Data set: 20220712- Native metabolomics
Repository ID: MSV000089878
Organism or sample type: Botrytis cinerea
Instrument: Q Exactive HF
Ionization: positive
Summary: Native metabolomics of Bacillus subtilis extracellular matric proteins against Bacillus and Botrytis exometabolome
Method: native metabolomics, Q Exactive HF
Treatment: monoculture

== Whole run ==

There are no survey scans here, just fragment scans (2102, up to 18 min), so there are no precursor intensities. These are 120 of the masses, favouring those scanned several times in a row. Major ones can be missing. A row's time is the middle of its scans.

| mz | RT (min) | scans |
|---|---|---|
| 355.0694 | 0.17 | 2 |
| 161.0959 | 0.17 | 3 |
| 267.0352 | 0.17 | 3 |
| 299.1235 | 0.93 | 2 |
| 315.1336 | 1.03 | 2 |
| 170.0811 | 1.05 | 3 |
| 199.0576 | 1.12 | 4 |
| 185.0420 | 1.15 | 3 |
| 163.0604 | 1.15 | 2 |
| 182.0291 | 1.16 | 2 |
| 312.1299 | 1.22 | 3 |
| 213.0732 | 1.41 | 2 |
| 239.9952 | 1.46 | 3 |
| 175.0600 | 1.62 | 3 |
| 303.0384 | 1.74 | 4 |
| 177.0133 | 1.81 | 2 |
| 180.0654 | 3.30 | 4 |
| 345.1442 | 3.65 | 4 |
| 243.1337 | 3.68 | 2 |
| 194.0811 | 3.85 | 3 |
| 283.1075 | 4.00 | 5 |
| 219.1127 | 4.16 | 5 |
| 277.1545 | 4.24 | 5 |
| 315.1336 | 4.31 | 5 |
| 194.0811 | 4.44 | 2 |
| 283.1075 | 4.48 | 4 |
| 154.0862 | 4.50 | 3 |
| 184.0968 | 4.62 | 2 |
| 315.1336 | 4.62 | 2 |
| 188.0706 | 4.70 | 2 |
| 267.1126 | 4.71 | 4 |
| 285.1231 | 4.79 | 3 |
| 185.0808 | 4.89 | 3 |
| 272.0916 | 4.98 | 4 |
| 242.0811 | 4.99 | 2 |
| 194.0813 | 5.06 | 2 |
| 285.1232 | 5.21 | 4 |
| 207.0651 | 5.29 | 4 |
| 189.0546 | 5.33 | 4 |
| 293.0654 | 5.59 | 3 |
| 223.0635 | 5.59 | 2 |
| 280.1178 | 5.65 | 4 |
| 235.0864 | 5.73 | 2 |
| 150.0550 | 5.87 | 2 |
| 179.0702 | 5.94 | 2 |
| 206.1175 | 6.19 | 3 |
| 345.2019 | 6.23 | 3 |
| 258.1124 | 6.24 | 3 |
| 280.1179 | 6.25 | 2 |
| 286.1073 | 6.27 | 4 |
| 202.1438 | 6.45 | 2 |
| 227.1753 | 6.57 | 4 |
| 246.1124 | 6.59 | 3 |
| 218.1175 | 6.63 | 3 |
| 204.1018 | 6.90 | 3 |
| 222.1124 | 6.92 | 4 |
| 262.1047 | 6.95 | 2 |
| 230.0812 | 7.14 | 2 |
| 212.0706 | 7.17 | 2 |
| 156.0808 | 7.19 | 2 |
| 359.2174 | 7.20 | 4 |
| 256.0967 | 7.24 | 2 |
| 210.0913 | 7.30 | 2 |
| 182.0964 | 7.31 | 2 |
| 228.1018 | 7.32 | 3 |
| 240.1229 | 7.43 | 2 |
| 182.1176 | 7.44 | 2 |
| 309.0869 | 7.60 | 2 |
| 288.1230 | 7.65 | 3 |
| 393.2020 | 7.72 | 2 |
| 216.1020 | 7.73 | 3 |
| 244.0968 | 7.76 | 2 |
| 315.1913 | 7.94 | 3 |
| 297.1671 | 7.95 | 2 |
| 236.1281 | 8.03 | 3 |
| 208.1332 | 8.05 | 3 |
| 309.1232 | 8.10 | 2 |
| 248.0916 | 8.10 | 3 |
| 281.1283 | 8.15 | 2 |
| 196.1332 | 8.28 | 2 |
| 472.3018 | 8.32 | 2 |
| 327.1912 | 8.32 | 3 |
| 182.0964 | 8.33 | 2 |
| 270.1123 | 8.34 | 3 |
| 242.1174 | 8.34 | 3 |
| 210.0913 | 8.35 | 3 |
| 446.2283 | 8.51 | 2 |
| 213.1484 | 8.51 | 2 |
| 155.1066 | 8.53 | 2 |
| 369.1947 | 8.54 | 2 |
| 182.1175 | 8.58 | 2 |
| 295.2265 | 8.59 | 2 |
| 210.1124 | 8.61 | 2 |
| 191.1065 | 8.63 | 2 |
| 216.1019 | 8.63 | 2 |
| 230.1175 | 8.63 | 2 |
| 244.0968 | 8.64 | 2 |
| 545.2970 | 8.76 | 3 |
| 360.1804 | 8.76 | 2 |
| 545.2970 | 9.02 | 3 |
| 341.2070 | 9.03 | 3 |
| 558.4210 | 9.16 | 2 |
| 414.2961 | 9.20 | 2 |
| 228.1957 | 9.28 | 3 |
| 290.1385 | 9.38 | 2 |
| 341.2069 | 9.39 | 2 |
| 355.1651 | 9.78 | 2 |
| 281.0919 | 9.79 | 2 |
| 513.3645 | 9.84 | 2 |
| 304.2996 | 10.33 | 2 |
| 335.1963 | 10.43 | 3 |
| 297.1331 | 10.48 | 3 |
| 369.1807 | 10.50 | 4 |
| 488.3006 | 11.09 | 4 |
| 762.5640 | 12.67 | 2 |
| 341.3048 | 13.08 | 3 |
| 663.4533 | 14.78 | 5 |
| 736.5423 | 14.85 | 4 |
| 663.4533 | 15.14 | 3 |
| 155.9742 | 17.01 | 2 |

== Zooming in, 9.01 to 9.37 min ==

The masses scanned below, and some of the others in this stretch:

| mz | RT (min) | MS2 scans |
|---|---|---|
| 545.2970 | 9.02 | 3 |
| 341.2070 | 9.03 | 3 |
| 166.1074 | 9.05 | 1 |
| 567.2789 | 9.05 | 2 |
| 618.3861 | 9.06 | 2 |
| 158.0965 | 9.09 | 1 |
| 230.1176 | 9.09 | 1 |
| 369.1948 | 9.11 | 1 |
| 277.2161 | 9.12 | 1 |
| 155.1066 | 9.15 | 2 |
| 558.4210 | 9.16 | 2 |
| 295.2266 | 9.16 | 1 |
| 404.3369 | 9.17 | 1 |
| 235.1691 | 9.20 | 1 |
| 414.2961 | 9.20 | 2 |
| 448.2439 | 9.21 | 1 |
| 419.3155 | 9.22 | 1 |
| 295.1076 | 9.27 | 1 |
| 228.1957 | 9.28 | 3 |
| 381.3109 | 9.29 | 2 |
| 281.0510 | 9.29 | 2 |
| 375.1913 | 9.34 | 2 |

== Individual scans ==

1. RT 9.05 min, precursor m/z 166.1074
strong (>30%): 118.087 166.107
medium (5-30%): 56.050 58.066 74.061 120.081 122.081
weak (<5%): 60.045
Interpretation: [M+H]+ of C6H15NO4; best candidate, uncertain: 2-hydroxy-N,N-bis(2-hydroxyethyl)ethanamine oxide, [O-][N+](CCO)(CCO)CCO. (p = 0.63). Likely class: Organonitrogen compounds.
Chance of each structure for C6H15NO4 [M+H]+:
- 0.63 2-hydroxy-N,N-bis(2-hydroxyethyl)ethanamine oxide, [O-][N+](CCO)(CCO)CCO
- 0.37 other
Fragment ions:
- 166.107 = C6H16NO4+ precursor
- 122.081 = C4H12NO3+ (loss of C2H4O)
- 118.087 = C5H12NO2+ (loss of CH4O2)
- 74.061 = C3H8NO+ (loss of C3H8O3)
- 58.066 = C3H8N+ (loss of C3H8O4)
- 56.050 = C3H6N+

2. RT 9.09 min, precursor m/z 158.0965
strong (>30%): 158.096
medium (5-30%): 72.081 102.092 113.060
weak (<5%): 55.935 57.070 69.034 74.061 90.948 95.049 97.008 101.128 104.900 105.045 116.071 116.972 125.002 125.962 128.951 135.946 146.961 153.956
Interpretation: No annotation.

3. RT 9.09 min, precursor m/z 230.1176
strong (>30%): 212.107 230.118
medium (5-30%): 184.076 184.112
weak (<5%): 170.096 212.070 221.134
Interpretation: Composition C14H16NO2+; not identified further. (p = 0.99).
Fragment ions:
- 230.118 = C14H16NO2+ precursor
- 212.107 = C14H14NO+ (loss of H2O)
- 184.112 = C13H14N+ (loss of CH2O2)
- 184.076 = C12H10NO+ (loss of C2H6O)

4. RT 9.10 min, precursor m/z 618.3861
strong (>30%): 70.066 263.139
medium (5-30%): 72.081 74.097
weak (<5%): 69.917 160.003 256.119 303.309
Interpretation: By mass alone: 74.097 C4H12N+, 72.081 C4H10N+.

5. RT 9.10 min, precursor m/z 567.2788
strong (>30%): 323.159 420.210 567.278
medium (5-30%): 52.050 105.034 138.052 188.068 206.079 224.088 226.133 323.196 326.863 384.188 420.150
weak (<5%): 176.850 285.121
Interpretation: Likely formula C28H40N4O7 ([M+Na]+, ion C28H40N4NaO7+). (p = 0.94). Likely class: Carboxylic acids and derivatives.
Fragment ions:
- 567.278 = C28H40N4NaO7+ precursor
- 420.210 = C19H31N3NaO6+ (loss of C9H9NO)
- 323.196 = C17H27N2O4+
- 323.159 = C14H24N2NaO5+
- 285.121 = C14H18N2NaO3+
- 226.133 = C12H17N3Na+
- 224.088 = C6H14N3O6+
- 206.079 = C9H13NNaO3+
- 138.052 = C5H9NNaO2+
- 105.034 = C7H5O+

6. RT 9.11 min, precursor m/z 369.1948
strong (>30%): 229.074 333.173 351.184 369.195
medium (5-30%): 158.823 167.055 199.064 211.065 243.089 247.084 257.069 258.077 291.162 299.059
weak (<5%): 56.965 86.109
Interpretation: Likely metal adduct ion. (p = 0.60)

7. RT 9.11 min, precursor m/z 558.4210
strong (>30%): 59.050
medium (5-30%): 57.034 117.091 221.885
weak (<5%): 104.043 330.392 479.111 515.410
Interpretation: C27H56O10, seen as [M+NH4]+; assigned to PPG (9), CC(O)COC(C)COC(C)COC(C)COC(C)COC(C)COC(C)COC(C)COC(C)CO. (p = 0.95).
Chance of each structure for C27H56O10 [M+NH4]+:
- 0.95 PPG (9), CC(O)COC(C)COC(C)COC(C)COC(C)COC(C)COC(C)COC(C)COC(C)CO
- 0.05 other
Fragment ions:
- 117.091 = C6H13O2+
- 59.050 = C3H7O+
- 57.034 = C3H5O+

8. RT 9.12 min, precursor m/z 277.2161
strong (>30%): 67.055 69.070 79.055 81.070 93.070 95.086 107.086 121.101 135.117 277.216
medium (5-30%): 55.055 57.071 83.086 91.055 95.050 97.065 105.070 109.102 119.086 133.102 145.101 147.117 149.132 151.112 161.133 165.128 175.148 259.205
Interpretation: Composition C18H29O2+; not identified further. (p = 1.00).
Fragment ions:
- 277.216 = C18H29O2+ precursor
- 259.205 = C18H27O+ (loss of H2O)
- 175.148 = C13H19+ (loss of C5H10O2)
- 165.128 = C11H17O+ (loss of C7H12O)
- 161.133 = C12H17+ (loss of C6H12O2)
- 151.112 = C10H15O+ (loss of C8H14O)
- 149.132 = C11H17+ (loss of C7H12O2)
- 147.117 = C11H15+ (loss of C7H14O2)
- 145.101 = C11H13+ (loss of C7H16O2)
- 135.117 = C10H15+ (loss of C8H14O2)
- 133.102 = C10H13+ (loss of C8H16O2)
- 121.101 = C9H13+ (loss of C9H16O2)
- 119.086 = C9H11+ (loss of C9H18O2)
- 109.102 = C8H13+ (loss of C10H16O2)
- 107.086 = C8H11+ (loss of C10H18O2)
- 105.070 = C8H9+ (loss of C10H20O2)
- 97.065 = C6H9O+ (loss of C12H20O)
- 95.086 = C7H11+ (loss of C11H18O2)
- 95.050 = C6H7O+ (loss of C12H22O)
- 93.070 = C7H9+ (loss of C11H20O2)
- 91.055 = C7H7+ (loss of C11H22O2)
- 83.086 = C6H11+ (loss of C12H18O2)
- 81.070 = C6H9+ (loss of C12H20O2)
- 79.055 = C6H7+ (loss of C12H22O2)
- 69.070 = C5H9+
- 67.055 = C5H7+
- 57.071 = C4H9+
- 55.055 = C4H7+

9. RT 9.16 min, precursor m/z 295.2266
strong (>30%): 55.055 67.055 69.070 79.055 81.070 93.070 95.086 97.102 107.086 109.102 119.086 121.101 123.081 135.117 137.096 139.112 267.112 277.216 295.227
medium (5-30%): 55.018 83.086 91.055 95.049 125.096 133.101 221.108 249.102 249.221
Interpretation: Composition C18H31O3+; not identified further. (p = 1.00).
Fragment ions:
- 295.227 = C18H31O3+ precursor
- 277.216 = C18H29O2+ (loss of H2O)
- 249.221 = C17H29O+ (loss of CH2O2)
- 139.112 = C9H15O+ (loss of C9H16O2)
- 137.096 = C9H13O+ (loss of C9H18O2)
- 135.117 = C10H15+ (loss of C8H16O3)
- 133.101 = C10H13+ (loss of C8H18O3)
- 125.096 = C8H13O+ (loss of C10H18O2)
- 123.081 = C8H11O+ (loss of C10H20O2)
- 121.101 = C9H13+ (loss of C9H18O3)
- 119.086 = C9H11+ (loss of C9H20O3)
- 109.102 = C8H13+ (loss of C10H18O3)
- 107.086 = C8H11+ (loss of C10H20O3)
- 97.102 = C7H13+ (loss of C11H18O3)
- 95.086 = C7H11+
- 95.049 = C6H7O+
- 93.070 = C7H9+
- 91.055 = C7H7+
- 83.086 = C6H11+
- 81.070 = C6H9+
- 79.055 = C6H7+
- 69.070 = C5H9+
- 67.055 = C5H7+
- 55.055 = C4H7+
- 55.018 = C3H3O+

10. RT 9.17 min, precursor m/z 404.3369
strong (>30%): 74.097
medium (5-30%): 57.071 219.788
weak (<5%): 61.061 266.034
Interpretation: Best ion formula, uncertain: C22H46NO5+. (p = 0.84).
Fragment ions:
- 74.097 = C4H12N+
- 57.071 = C4H9+

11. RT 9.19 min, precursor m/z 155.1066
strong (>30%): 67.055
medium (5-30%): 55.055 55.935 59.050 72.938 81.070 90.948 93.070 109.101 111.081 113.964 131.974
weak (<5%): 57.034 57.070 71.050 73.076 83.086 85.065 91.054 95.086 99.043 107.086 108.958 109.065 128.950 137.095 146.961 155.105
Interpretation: Likely formula C9H14O2 ([M+H]+, ion C9H15O2+). (p = 0.90).
Fragment ions:
- 155.105 = C9H15O2+ precursor
- 137.095 = C9H13O+ (loss of H2O)
- 111.081 = C7H11O+ (loss of C2H4O)
- 109.101 = C8H13+ (loss of CH2O2)
- 95.086 = C7H11+ (loss of C2H4O2)
- 93.070 = C7H9+ (loss of C2H6O2)
- 83.086 = C6H11+ (loss of C3H4O2)
- 81.070 = C6H9+ (loss of C3H6O2)
- 71.050 = C4H7O+ (loss of C5H8O)
- 67.055 = C5H7+ (loss of C4H8O2)
- 59.050 = C3H7O+ (loss of C6H8O)
- 55.055 = C4H7+ (loss of C5H8O2)

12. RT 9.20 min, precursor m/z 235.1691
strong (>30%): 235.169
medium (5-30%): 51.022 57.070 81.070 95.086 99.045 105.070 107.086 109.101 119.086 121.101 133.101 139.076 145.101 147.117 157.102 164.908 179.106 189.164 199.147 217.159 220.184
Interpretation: Likely formula C15H22O2 ([M+H]+, ion C15H23O2+). (p = 0.91). Likely class: Prenol lipids.
Chance of each structure for C15H22O2 [M+H]+:
- 0.48 Valerenic acid, CC(=CC1CCC(C)C2CCC(C)=C12)C(=O)O
- 0.06 Isocostic acid, C=C(C(=O)O)C1CCC2(C)CCCC(C)=C2C1
- 0.06 Bakkenolide A, C=C1COC(=O)C12CC1CCCC(C)C1(C)C2
- 0.40 other
Fragment ions:
- 235.169 = C15H23O2+ precursor
- 217.159 = C15H21O+ (loss of H2O)
- 189.164 = C14H21+ (loss of CH2O2)
- 179.106 = C11H15O2+ (loss of C4H8)
- 157.102 = C12H13+
- 147.117 = C11H15+ (loss of C4H8O2)
- 145.101 = C11H13+ (loss of C4H10O2)
- 139.076 = C8H11O2+ (loss of C7H12)
- 133.101 = C10H13+ (loss of C5H10O2)
- 121.101 = C9H13+ (loss of C6H10O2)
- 119.086 = C9H11+ (loss of C6H12O2)
- 109.101 = C8H13+ (loss of C7H10O2)
- 107.086 = C8H11+ (loss of C7H12O2)
- 105.070 = C8H9+ (loss of C7H14O2)
- 99.045 = C5H7O2+ (loss of C10H16)
- 95.086 = C7H11+ (loss of C8H12O2)
- 81.070 = C6H9+ (loss of C9H14O2)
- 57.070 = C4H9+ (loss of C11H14O2)
- 51.022 = C4H3+ (loss of C11H20O2)

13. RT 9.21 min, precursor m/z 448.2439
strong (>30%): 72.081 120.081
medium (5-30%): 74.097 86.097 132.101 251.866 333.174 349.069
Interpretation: By mass alone: 120.081 C8H10N+, 86.097 C5H12N+.

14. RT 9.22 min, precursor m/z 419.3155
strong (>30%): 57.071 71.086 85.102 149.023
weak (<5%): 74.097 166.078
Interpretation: By mass alone: 149.023 C8H5O3+, 85.102 C6H13+, 71.086 C5H11+.

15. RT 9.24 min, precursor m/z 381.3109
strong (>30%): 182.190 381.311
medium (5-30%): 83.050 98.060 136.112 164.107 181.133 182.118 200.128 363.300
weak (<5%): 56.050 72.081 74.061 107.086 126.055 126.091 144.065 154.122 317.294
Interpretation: Likely formula C22H40N2O3 ([M+H]+, ion C22H41N2O3+). (p = 0.87).
Chance of each structure for C22H40N2O3 [M+H]+:
- 0.29 CC1(C)CC2(CC(C)(C)N1O)OC1(CCCCCCCCCCC1)NC2=O
- 0.04 CC1(C)CC2(CC(C)(CO)N1)OC1(CCCCCCCCCCC1)NC2=O (in silico)
- 0.67 other
Fragment ions:
- 381.311 = C22H41N2O3+ precursor
- 363.300 = C22H39N2O2+ (loss of H2O)
- 200.128 = C10H18NO3+ (loss of C12H23N)
- 182.190 = C12H24N+ (loss of C10H17NO3)
- 182.118 = C10H16NO2+ (loss of C12H25NO)
- 181.133 = C10H17N2O+
- 164.107 = C10H14NO+
- 154.122 = C9H16NO+
- 144.065 = C6H10NO3+
- 136.112 = C9H14N+
- 126.055 = C6H8NO2+
- 98.060 = C5H8NO+
- 83.050 = C5H7O+
- 74.061 = C3H8NO+
- 72.081 = C4H10N+
- 56.050 = C3H6N+

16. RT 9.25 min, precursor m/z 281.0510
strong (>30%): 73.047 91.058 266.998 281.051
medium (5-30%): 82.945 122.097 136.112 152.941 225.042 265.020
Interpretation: Likely siloxane background ion. (p = 0.95)

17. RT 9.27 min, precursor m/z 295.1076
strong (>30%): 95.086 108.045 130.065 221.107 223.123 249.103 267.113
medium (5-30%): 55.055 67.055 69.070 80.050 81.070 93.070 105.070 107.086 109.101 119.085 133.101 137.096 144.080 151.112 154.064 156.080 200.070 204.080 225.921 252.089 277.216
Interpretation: Likely formula C17H14N2O3 ([M+H]+, ion C17H15N2O3+). (p = 0.88).
Chance of each structure for C17H14N2O3 [M+H]+:
- 0.09 O=Cc1ccc2n1C(Cc1c[nH]c3ccccc13)C(=O)OC2
- 0.04 O=Cc1ccc2n1C(C(=O)O)Cc1c([nH]c3ccccc13)C2 (in silico)
- 0.87 other
Fragment ions:
- 267.113 = C16H15N2O2+ (loss of CO)
- 252.089 = C15H12N2O2+•
- 249.103 = C16H13N2O+ (loss of CH2O2)
- 223.123 = C15H15N2+ (loss of C2O3)
- 221.107 = C15H13N2+ (loss of C2H2O3)
- 204.080 = C15H10N+ (loss of C2H5NO3)
- 200.070 = C12H10NO2+ (loss of C5H5NO)
- 156.080 = C11H10N+ (loss of C6H5NO3)
- 154.064 = C11H8N+ (loss of C6H7NO3)
- 144.080 = C10H10N+ (loss of C7H5NO3)
- 130.065 = C9H8N+ (loss of C8H7NO3)
- 119.085 = C9H11+ (loss of C8H4N2O3)
- 108.045 = C6H6NO+ (loss of C11H9NO2)
- 105.070 = C8H9+ (loss of C9H6N2O3)
- 93.070 = C7H9+
- 81.070 = C6H9+
- 80.050 = C5H6N+
- 69.070 = C5H9+
- 67.055 = C5H7+
- 55.055 = C4H7+

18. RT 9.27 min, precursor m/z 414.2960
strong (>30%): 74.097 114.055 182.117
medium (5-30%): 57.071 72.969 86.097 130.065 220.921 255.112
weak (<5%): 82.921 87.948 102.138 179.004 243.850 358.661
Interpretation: Formula candidates: C21H40N3O5+, score 0.60. If right, neutral C21H39N3O5, [M+H]+. Under C21H40N3O5+: fragments: 182.117 C10H16NO2+, 130.065 C9H8N+, 114.055 C5H8NO2+, 86.097 C5H12N+, 74.097 C4H12N+, 57.071 C4H9+.

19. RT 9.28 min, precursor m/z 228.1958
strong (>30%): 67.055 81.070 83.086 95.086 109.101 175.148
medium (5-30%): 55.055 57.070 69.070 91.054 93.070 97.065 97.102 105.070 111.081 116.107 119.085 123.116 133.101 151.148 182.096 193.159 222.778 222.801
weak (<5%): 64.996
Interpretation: Composition C13H26NO2+; not identified further. (p = 1.00).
Fragment ions:
- 193.159 = C13H21O+ (loss of H2O + NH3)
- 175.148 = C13H19+ (loss of 2 H2O + NH3)
- 151.148 = C11H19+ (loss of C2H7NO2)
- 133.101 = C10H13+
- 123.116 = C9H15+ (loss of C4H11NO2)
- 119.085 = C9H11+
- 116.107 = C6H14NO+ (loss of C7H12O)
- 111.081 = C7H11O+ (loss of C6H15NO)
- 109.101 = C8H13+ (loss of C5H13NO2)
- 105.070 = C8H9+
- 97.102 = C7H13+ (loss of C6H13NO2)
- 97.065 = C6H9O+ (loss of C7H17NO)
- 95.086 = C7H11+ (loss of C6H15NO2)
- 93.070 = C7H9+
- 91.054 = C7H7+
- 83.086 = C6H11+ (loss of C7H15NO2)
- 81.070 = C6H9+ (loss of C7H17NO2)
- 69.070 = C5H9+ (loss of C8H17NO2)
- 67.055 = C5H7+ (loss of C8H19NO2)
- 57.070 = C4H9+ (loss of C9H17NO2)
- 55.055 = C4H7+ (loss of C9H19NO2)

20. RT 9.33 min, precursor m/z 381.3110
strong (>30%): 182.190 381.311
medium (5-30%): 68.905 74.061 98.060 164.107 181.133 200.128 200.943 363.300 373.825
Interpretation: Likely formula C22H40N2O3 ([M+H]+, ion C22H41N2O3+). (p = 0.84).
Chance of each structure for C22H40N2O3 [M+H]+:
- 0.29 CC1(C)CC2(CC(C)(C)N1O)OC1(CCCCCCCCCCC1)NC2=O
- 0.04 CC1(C)CC2(CC(C)(CO)N1)OC1(CCCCCCCCCCC1)NC2=O (in silico)
- 0.67 other
Fragment ions:
- 381.311 = C22H41N2O3+ precursor
- 200.128 = C10H18NO3+ (loss of C12H23N)
- 182.190 = C12H24N+ (loss of C10H17NO3)
- 181.133 = C10H17N2O+
- 164.107 = C10H14NO+
- 98.060 = C5H8NO+
- 74.061 = C3H8NO+

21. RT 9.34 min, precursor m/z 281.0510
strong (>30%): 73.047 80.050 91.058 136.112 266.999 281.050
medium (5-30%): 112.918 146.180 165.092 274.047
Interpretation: Likely siloxane background ion. (p = 0.95)

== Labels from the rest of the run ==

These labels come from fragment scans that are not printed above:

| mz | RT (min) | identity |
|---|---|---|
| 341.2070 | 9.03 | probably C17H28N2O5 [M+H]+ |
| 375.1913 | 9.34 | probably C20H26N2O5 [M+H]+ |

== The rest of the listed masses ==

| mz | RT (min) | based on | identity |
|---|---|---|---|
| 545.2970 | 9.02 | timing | probably [M+H]+ of the molecule that gives 567.2789 (C28H40N4O7) |
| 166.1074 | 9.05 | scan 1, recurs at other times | tentatively 2-hydroxy-N,N-bis(2-hydroxyethyl)ethanamine oxide, C6H15NO4 [M+H]+, usually a lab contaminant (perhaps background, or a peak's tail) |
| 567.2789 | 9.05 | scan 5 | probably C28H40N4O7 [M+Na]+ |
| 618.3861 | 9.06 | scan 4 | unlabelled |
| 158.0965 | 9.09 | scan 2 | unlabelled |
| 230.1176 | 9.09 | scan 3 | C14H16NO2+ |
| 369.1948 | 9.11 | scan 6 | probably a metal adduct ion |
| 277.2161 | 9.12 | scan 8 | C18H29O2+ |
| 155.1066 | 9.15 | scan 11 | probably C9H14O2 [M+H]+ |
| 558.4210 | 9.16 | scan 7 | PPG (9), C27H56O10 [M+NH4]+, usually a lab contaminant |
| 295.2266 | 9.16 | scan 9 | C18H31O3+ |
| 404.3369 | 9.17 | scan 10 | tentatively C22H46NO5+ |
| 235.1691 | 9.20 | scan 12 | probably C15H22O2 [M+H]+ |
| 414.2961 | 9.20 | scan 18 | unlabelled |
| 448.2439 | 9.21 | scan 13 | unlabelled |
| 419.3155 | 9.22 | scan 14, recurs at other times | unlabelled (perhaps background, or a peak's tail) |
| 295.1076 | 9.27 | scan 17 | probably C17H14N2O3 [M+H]+ |
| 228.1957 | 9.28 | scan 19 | C13H26NO2+ |
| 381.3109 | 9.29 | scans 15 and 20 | probably C22H40N2O3 [M+H]+ |
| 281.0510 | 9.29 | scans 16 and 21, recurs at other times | probably a siloxane background ion (perhaps background, or a peak's tail) |

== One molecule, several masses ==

- At 9.05 min, 2 masses probably come from one molecule, C28H40N4O7: 567.2789 [M+Na]+ and 545.2970 [M+H]+.